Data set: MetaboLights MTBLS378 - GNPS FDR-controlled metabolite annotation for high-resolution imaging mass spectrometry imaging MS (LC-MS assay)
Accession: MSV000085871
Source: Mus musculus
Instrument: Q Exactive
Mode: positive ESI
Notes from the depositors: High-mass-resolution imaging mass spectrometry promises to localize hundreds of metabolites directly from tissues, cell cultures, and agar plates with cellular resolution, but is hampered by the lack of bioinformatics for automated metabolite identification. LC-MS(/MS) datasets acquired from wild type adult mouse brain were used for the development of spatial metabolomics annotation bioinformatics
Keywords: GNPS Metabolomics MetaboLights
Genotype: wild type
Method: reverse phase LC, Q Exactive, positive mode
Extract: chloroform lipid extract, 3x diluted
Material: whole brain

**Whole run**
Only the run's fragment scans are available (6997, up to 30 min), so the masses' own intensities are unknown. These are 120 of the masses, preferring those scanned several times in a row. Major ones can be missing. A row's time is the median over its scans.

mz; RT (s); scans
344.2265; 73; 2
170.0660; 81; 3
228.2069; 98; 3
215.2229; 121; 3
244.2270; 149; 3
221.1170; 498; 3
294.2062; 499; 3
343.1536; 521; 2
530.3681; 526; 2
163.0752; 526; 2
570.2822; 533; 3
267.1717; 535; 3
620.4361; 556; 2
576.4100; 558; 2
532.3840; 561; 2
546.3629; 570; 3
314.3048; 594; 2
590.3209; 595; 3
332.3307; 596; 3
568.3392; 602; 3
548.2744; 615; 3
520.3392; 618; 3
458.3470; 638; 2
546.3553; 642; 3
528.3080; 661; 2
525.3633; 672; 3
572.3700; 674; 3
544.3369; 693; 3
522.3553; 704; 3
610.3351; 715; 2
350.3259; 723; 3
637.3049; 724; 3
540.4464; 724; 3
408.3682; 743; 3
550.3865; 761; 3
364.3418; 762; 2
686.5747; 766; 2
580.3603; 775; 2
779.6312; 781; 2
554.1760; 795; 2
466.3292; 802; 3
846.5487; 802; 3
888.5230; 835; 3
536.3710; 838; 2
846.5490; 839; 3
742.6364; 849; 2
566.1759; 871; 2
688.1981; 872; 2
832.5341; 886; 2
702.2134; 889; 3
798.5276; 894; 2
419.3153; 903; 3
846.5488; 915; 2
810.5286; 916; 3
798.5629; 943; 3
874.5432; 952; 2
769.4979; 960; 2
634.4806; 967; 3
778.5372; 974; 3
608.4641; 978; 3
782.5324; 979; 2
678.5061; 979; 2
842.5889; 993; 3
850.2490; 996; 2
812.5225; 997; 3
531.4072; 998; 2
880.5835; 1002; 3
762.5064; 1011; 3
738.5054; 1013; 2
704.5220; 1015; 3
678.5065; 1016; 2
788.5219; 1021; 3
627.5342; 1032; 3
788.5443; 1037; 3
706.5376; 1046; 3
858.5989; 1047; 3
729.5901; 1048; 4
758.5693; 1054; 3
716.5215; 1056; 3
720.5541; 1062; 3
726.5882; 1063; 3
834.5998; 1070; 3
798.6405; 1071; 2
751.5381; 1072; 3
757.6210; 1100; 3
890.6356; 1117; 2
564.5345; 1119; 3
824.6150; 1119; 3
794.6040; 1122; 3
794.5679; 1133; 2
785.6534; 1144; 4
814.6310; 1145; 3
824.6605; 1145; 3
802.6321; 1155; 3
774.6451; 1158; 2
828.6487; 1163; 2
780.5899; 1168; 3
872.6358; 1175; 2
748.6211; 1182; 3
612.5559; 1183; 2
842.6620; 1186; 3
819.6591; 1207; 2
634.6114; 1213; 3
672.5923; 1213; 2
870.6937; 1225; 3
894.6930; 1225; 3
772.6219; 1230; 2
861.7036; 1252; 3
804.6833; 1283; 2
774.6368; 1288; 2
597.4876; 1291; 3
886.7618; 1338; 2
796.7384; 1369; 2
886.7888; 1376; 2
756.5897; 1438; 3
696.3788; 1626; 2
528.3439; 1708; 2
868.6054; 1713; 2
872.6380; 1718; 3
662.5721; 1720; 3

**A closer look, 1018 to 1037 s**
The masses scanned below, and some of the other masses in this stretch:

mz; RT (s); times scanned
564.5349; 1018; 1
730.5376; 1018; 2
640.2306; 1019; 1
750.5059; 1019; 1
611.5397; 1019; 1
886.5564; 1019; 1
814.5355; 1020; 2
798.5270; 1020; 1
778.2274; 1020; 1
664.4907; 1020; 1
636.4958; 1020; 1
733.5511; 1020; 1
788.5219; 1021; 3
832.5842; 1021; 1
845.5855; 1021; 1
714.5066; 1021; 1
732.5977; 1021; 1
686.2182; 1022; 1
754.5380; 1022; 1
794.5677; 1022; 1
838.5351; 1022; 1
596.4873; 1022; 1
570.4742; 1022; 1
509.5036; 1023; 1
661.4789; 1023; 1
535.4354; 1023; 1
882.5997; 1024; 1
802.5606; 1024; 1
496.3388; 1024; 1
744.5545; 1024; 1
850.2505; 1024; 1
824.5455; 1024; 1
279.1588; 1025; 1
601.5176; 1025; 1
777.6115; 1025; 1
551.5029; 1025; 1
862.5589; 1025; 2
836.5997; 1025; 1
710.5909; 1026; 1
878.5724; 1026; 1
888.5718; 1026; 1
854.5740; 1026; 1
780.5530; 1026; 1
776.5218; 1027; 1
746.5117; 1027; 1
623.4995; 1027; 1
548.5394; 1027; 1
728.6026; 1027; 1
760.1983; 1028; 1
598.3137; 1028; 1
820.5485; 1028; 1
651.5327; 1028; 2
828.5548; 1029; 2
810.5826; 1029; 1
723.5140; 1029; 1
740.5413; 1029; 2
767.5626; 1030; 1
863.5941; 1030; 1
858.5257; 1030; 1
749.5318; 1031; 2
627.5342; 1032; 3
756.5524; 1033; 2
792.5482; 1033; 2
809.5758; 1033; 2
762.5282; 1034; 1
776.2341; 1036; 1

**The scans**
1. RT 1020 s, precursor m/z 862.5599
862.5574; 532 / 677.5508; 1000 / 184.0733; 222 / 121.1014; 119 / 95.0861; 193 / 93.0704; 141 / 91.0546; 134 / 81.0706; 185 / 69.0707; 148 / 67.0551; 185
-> Lipid: PS 42:7 (C48H80NO10P, [M+H]+).

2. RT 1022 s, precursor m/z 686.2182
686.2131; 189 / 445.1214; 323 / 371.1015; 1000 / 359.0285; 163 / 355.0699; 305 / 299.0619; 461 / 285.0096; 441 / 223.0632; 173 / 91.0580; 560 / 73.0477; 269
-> Reads as siloxane background ion. Estimated probability 0.95.

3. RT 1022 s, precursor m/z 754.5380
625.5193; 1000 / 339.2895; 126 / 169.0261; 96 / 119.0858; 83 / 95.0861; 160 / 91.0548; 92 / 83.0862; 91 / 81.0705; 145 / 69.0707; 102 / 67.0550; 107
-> Best ion formula, uncertain: C42H77NO8P+.

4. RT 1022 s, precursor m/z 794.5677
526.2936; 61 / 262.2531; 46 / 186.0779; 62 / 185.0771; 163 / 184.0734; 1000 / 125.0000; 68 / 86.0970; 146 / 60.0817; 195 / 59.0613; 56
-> Composition C45H81NO8P+; not identified further. Estimated probability 0.99. Likely class: Glycerophospholipids.

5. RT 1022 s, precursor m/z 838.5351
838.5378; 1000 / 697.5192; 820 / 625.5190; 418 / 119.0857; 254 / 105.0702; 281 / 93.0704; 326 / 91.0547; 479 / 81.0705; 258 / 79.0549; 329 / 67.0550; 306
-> Losses from the precursor: C2H8NO4P to 697.5192. Composition C49H77NO8P+; not identified further. Estimated probability 0.92.

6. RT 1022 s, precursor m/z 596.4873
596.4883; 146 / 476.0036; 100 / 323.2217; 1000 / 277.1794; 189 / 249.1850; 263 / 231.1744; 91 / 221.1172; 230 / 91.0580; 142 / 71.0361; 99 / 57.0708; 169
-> Best ion formula, uncertain: C35H66NO6+. Estimated probability 0.57.

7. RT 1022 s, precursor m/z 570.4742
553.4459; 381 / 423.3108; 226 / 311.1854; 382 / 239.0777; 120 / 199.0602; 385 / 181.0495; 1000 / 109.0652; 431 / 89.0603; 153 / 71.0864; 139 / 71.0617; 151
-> C33H64NO6+; most likely C33H60O6 as [M+NH4]+. No structure assigned. Estimated probability 0.78.
Possible structures for C33H60O6 [M+NH4]+ (probability):
- tris(2-ethylhexyl) cyclohexane-1,2,4-tricarboxylate, CCCCC(CC)COC(=O)C1CCC(C(=O)OCC(CC)CCCC)C(C(=O)OCC(CC)CCCC)C1 (0.15)
- tris(2-ethylhexyl) cyclohexane-1,2,3-tricarboxylate, CCCCC(CC)COC(=O)C1CCCC(C(=O)OCC(CC)CCCC)C1C(=O)OCC(CC)CCCC (0.09)
- tris(2-ethylhexyl) cyclohexane-1,3,5-tricarboxylate, CCCCC(CC)COC(=O)C1CC(C(=O)OCC(CC)CCCC)CC(C(=O)OCC(CC)CCCC)C1 (0.07)
- trioctyl cyclohexane-1,3,5-tricarboxylate, CCCCCCCCOC(=O)C1CC(C(=O)OCCCCCCCC)CC(C(=O)OCCCCCCCC)C1 (0.06)
- tris(6-methylheptyl) cyclohexane-1,2,3-tricarboxylate, CC(C)CCCCCOC(=O)C1CCCC(C(=O)OCCCCCC(C)C)C1C(=O)OCCCCCC(C)C (0.05)
- something else (0.58)

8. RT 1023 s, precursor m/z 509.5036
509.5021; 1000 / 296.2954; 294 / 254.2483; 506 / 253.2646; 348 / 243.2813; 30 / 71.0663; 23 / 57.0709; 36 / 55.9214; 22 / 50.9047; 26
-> Formula candidates: C32H65N2O2+, score 0.79. If right, neutral C32H64N2O2, [M+H]+.

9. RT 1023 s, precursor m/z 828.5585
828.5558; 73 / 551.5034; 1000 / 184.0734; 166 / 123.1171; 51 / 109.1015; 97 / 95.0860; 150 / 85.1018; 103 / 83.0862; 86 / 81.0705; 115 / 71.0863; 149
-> Best ion formula, uncertain: C41H83NO13P+. Estimated probability 0.64.

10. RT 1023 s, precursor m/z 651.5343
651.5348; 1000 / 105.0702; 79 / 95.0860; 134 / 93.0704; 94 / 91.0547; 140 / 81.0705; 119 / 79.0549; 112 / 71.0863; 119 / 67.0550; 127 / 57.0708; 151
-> Best ion formula, uncertain: C43H71O4+.

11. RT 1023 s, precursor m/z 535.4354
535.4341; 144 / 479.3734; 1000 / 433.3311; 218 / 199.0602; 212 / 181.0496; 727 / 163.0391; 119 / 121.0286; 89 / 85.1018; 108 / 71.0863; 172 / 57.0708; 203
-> C33H59O5+; most likely C33H58O5 as [M+H]+. No structure assigned. Estimated probability 0.93.

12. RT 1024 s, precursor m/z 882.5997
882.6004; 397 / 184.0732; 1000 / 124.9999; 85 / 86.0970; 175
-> Fragments are those of a phosphatidylcholine. Mass fits PC 44:10, C52H84NO8P, as [M+H]+.

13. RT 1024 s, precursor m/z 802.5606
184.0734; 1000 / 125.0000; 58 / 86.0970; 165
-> Best ion formula, uncertain: C43H81NO10P+.

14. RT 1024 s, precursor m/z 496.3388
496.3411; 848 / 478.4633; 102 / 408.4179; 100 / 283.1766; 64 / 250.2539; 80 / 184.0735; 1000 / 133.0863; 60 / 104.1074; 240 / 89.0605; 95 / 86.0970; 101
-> [M+H]+ of LPC 16:0, C24H50NO7P (rule-based lipid annotation).

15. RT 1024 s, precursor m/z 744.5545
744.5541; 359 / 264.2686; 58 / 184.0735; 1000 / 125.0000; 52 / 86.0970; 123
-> Composition C41H79NO8P+; not identified further. Estimated probability 0.99. Likely class: Glycerophospholipids.

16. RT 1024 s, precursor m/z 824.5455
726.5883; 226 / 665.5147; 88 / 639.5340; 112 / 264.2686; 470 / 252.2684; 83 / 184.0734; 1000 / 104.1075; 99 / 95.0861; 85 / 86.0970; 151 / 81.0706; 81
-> Fragments with one fitting formula: 104.1075 C5H14NO+, 95.0861 C7H11+, 86.0970 C5H12N+, 81.0706 C6H9+.

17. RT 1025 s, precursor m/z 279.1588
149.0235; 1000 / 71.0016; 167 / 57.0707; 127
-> Tentatively Diisobutyl phthalate, CC(C)COC(=O)c1ccccc1C(=O)OCC(C)C or a related isomer (C16H22O4, [M+H]+). Estimated probability 0.52.

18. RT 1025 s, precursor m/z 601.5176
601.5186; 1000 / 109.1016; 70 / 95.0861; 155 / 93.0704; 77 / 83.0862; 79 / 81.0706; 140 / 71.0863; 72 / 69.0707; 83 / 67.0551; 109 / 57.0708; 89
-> C39H69O4+; most likely C39H70O5 as [M+H-H2O]+. No structure assigned. Estimated probability 0.89.

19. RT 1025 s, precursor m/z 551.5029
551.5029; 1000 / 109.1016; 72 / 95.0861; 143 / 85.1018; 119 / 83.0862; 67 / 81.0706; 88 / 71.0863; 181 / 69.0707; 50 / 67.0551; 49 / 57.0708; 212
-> Composition C35H67O4+; not identified further. Estimated probability 1.00.

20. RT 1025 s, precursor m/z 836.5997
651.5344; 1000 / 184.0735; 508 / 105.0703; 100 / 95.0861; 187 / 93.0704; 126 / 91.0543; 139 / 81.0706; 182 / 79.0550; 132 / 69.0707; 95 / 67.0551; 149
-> Fragments with one fitting formula: 95.0861 C7H11+, 91.0543 C7H7+, 81.0706 C6H9+, 79.0550 C6H7+, 67.0551 C5H7+.

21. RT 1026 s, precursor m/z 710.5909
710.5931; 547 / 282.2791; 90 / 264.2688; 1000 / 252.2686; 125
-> C42H80NO7+; most likely C42H81NO8 as [M+H-H2O]+. No structure assigned. Estimated probability 0.98.

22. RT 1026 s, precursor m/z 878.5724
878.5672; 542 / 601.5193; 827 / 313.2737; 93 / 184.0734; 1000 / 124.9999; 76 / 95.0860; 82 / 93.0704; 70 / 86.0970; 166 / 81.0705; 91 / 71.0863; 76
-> Fragments with one fitting formula: 95.0860 C7H11+, 93.0704 C7H9+, 86.0970 C5H12N+, 81.0705 C6H9+, 71.0863 C5H11+.

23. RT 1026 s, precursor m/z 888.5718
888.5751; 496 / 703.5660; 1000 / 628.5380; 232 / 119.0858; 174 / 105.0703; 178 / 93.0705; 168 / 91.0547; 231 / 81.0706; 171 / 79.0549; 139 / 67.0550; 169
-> Lipid: PS 44:8 (C50H82NO10P, [M+H]+).

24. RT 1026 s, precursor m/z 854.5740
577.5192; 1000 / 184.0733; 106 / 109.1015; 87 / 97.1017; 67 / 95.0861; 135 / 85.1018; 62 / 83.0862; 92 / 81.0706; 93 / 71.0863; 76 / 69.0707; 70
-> phosphatidylinositol; PI 34:1; C43H81O13P; [M+NH4]+.

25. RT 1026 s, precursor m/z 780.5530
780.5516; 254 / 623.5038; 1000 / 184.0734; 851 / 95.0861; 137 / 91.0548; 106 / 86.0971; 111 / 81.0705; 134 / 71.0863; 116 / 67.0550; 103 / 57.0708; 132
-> [M+H]+ of PC 36:5, C44H78NO8P (rule-based lipid annotation).

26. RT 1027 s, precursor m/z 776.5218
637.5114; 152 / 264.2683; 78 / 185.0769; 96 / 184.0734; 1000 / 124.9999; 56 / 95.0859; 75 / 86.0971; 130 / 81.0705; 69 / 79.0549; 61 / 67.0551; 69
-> C44H75NO8P+; most likely C44H74NO8P as [M+H]+. No structure assigned. A better scan would help confirm this. Estimated probability 0.90.

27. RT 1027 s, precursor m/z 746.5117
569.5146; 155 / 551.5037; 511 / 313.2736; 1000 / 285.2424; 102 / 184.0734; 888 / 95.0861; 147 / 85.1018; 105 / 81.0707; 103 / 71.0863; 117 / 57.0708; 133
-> Best ion formula, uncertain: C43H73NO7P+. Estimated probability 0.58.

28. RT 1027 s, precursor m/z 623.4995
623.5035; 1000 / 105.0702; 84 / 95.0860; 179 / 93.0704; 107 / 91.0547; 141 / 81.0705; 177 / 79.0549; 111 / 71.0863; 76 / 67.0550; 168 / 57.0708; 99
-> Best ion formula, uncertain: C41H67O4+.

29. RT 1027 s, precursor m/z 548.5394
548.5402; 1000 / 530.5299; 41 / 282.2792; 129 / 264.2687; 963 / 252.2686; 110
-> Composition C36H70NO2+; not identified further. Estimated probability 1.00. Likely class: Sphingolipids.

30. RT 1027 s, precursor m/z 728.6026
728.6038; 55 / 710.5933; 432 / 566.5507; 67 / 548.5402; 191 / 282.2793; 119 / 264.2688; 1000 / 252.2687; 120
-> Elutes with scan 21, and the two masses fit one molecule, C42H81NO8, as [M+H-H2O]+ there and [M+H]+ here. HexCer 18:1;O2/18:0, C42H81NO8, [M+H]+; hexosylceramide by its class-specific fragments. Double-bond positions are not determined.

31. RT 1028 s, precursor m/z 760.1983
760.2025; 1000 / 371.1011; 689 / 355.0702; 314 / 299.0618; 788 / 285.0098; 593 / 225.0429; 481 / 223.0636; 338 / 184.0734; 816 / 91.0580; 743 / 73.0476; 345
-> Unassigned.

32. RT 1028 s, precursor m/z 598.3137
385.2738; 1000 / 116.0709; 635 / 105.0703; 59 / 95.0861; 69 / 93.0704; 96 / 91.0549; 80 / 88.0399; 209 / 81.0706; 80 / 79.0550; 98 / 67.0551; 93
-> Fragments with one fitting formula: 116.0709 C5H10NO2+, 93.0704 C7H9+, 88.0399 C3H6NO2+, 79.0550 C6H7+, 67.0551 C5H7+. Formula candidates: C30H49NO9P+, score 0.59. If right, neutral C30H48NO9P, [M+H]+.

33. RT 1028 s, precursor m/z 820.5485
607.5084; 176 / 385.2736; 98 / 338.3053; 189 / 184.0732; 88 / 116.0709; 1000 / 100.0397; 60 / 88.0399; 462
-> A weak lead: PS O-40:7, C46H78NO9P, [M+H]+. Estimated probability 0.64.

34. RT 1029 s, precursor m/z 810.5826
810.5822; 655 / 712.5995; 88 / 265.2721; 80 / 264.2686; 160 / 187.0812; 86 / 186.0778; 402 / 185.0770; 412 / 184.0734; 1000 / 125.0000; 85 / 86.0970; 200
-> Fragments with one fitting formula: 86.0970 C5H12N+.

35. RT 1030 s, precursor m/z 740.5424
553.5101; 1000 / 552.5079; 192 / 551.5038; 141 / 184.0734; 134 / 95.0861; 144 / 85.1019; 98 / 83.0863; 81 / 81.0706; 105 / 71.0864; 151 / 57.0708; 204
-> Best ion formula, uncertain: C38H79NO10P+. Estimated probability 0.75.

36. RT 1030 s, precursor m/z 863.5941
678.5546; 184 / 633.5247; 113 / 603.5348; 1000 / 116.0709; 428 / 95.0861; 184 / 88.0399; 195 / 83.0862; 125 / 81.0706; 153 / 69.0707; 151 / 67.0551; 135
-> Fragments with one fitting formula: 116.0709 C5H10NO2+, 95.0861 C7H11+, 88.0399 C3H6NO2+, 81.0706 C6H9+, 69.0707 C5H9+.

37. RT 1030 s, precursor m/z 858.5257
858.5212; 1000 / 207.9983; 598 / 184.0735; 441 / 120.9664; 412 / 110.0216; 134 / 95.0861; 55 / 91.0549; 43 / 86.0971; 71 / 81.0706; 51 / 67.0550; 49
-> Fragments with one fitting formula: 95.0861 C7H11+, 91.0549 C7H7+, 86.0971 C5H12N+, 81.0706 C6H9+, 67.0550 C5H7+.

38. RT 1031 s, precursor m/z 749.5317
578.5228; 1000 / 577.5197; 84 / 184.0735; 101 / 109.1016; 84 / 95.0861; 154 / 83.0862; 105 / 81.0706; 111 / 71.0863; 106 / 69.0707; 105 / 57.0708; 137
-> C40H78O10P+; most likely C40H77O10P as [M+H]+. No structure assigned. Estimated probability 0.94.

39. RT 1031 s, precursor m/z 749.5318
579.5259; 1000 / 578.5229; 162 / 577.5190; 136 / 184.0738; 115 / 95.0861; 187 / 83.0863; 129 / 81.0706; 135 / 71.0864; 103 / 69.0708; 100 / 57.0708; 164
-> Composition C40H78O10P+; not identified further. A better scan would help confirm this. Estimated probability 0.97.

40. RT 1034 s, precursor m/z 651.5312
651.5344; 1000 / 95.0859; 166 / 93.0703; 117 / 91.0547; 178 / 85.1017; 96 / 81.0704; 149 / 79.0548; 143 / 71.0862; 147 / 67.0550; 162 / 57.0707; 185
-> Best ion formula, uncertain: C43H71O4+.

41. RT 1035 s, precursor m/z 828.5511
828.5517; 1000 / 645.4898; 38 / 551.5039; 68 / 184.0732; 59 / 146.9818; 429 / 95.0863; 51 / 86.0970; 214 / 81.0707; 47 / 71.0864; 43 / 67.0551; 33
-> C46H80NNaO8P+; most likely C46H80NO8P as [M+Na]+. No structure assigned. Estimated probability 0.81.

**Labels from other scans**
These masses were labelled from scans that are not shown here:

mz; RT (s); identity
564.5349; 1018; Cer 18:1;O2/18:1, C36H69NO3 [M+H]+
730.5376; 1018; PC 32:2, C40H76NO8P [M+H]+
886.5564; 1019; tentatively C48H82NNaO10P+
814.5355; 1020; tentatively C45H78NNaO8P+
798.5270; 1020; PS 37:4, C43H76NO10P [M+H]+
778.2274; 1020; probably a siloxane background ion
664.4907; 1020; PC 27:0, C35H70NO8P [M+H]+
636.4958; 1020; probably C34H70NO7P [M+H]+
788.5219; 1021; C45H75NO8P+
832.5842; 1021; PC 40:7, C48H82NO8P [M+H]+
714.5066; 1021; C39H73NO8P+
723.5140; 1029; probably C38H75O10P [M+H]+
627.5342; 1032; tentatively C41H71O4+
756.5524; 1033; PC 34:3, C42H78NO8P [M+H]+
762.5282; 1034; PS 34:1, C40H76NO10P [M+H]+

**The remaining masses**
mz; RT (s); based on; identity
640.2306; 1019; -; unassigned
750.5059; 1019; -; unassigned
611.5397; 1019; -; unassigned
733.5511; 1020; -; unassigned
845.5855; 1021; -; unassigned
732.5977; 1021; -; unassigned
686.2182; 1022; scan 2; probably a siloxane background ion
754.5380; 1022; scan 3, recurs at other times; tentatively C42H77NO8P+ (perhaps background, or a peak's tail)
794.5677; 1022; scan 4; C45H81NO8P+
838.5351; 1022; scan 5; C49H77NO8P+
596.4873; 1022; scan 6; tentatively C35H66NO6+
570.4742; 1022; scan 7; probably C33H60O6 [M+NH4]+
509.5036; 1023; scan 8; unassigned
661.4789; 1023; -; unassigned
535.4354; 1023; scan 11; probably C33H58O5 [M+H]+
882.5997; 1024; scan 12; PC 44:10, C52H84NO8P [M+H]+
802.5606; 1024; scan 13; tentatively C43H81NO10P+
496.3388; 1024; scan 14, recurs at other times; LPC 16:0, C24H50NO7P [M+H]+ (perhaps background, or a peak's tail)
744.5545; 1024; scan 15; C41H79NO8P+
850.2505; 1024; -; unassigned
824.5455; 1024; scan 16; unassigned
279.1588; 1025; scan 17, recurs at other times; tentatively Diisobutyl phthalate or an isomer, C16H22O4 [M+H]+, usually a lab contaminant (perhaps background, or a peak's tail)
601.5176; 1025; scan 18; probably C39H70O5 [M+H-H2O]+
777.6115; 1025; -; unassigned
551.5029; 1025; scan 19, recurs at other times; C35H67O4+ (perhaps background, or a peak's tail)
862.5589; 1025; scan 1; PS 42:7, C48H80NO10P [M+H]+
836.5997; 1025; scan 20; unassigned
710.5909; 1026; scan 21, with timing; probably [M+H-H2O]+ of the molecule that gives 728.6026 (HexCer 18:1;O2/18:0)
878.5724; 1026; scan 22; unassigned
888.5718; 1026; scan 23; PS 44:8, C50H82NO10P [M+H]+
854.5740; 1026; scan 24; PI 34:1, C43H81O13P [M+NH4]+
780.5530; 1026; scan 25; PC 36:5, C44H78NO8P [M+H]+
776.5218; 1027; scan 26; probably C44H74NO8P [M+H]+
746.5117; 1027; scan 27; tentatively C43H73NO7P+
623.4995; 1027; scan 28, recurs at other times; tentatively C41H67O4+ (perhaps background, or a peak's tail)
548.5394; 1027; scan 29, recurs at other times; C36H70NO2+ (perhaps background, or a peak's tail)
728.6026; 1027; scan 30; HexCer 18:1;O2/18:0, C42H81NO8 [M+H]+
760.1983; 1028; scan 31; unassigned
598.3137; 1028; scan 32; unassigned
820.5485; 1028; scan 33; tentatively PS O-40:7, C46H78NO9P [M+H]+
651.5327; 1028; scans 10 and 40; tentatively C43H71O4+
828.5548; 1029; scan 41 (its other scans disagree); probably C46H80NO8P [M+Na]+
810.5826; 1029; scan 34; unassigned
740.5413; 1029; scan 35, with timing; probably [M+NH4]+ of the molecule that gives 723.5140 (C38H75O10P)
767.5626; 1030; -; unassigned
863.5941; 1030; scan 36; unassigned
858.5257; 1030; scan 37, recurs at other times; unassigned (perhaps background, or a peak's tail)
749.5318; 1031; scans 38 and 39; probably C40H77O10P [M+H]+
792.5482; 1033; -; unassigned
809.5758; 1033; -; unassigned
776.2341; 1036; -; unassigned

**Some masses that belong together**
- At 1027 s, 2 masses probably come from one molecule, HexCer 18:1;O2/18:0 (C42H81NO8): 728.6026 [M+H]+ and 710.5909 [M+H-H2O]+.
- At 1029 s, 2 masses probably come from one molecule, C38H75O10P: 723.5140 [M+H]+ and 740.5413 [M+NH4]+.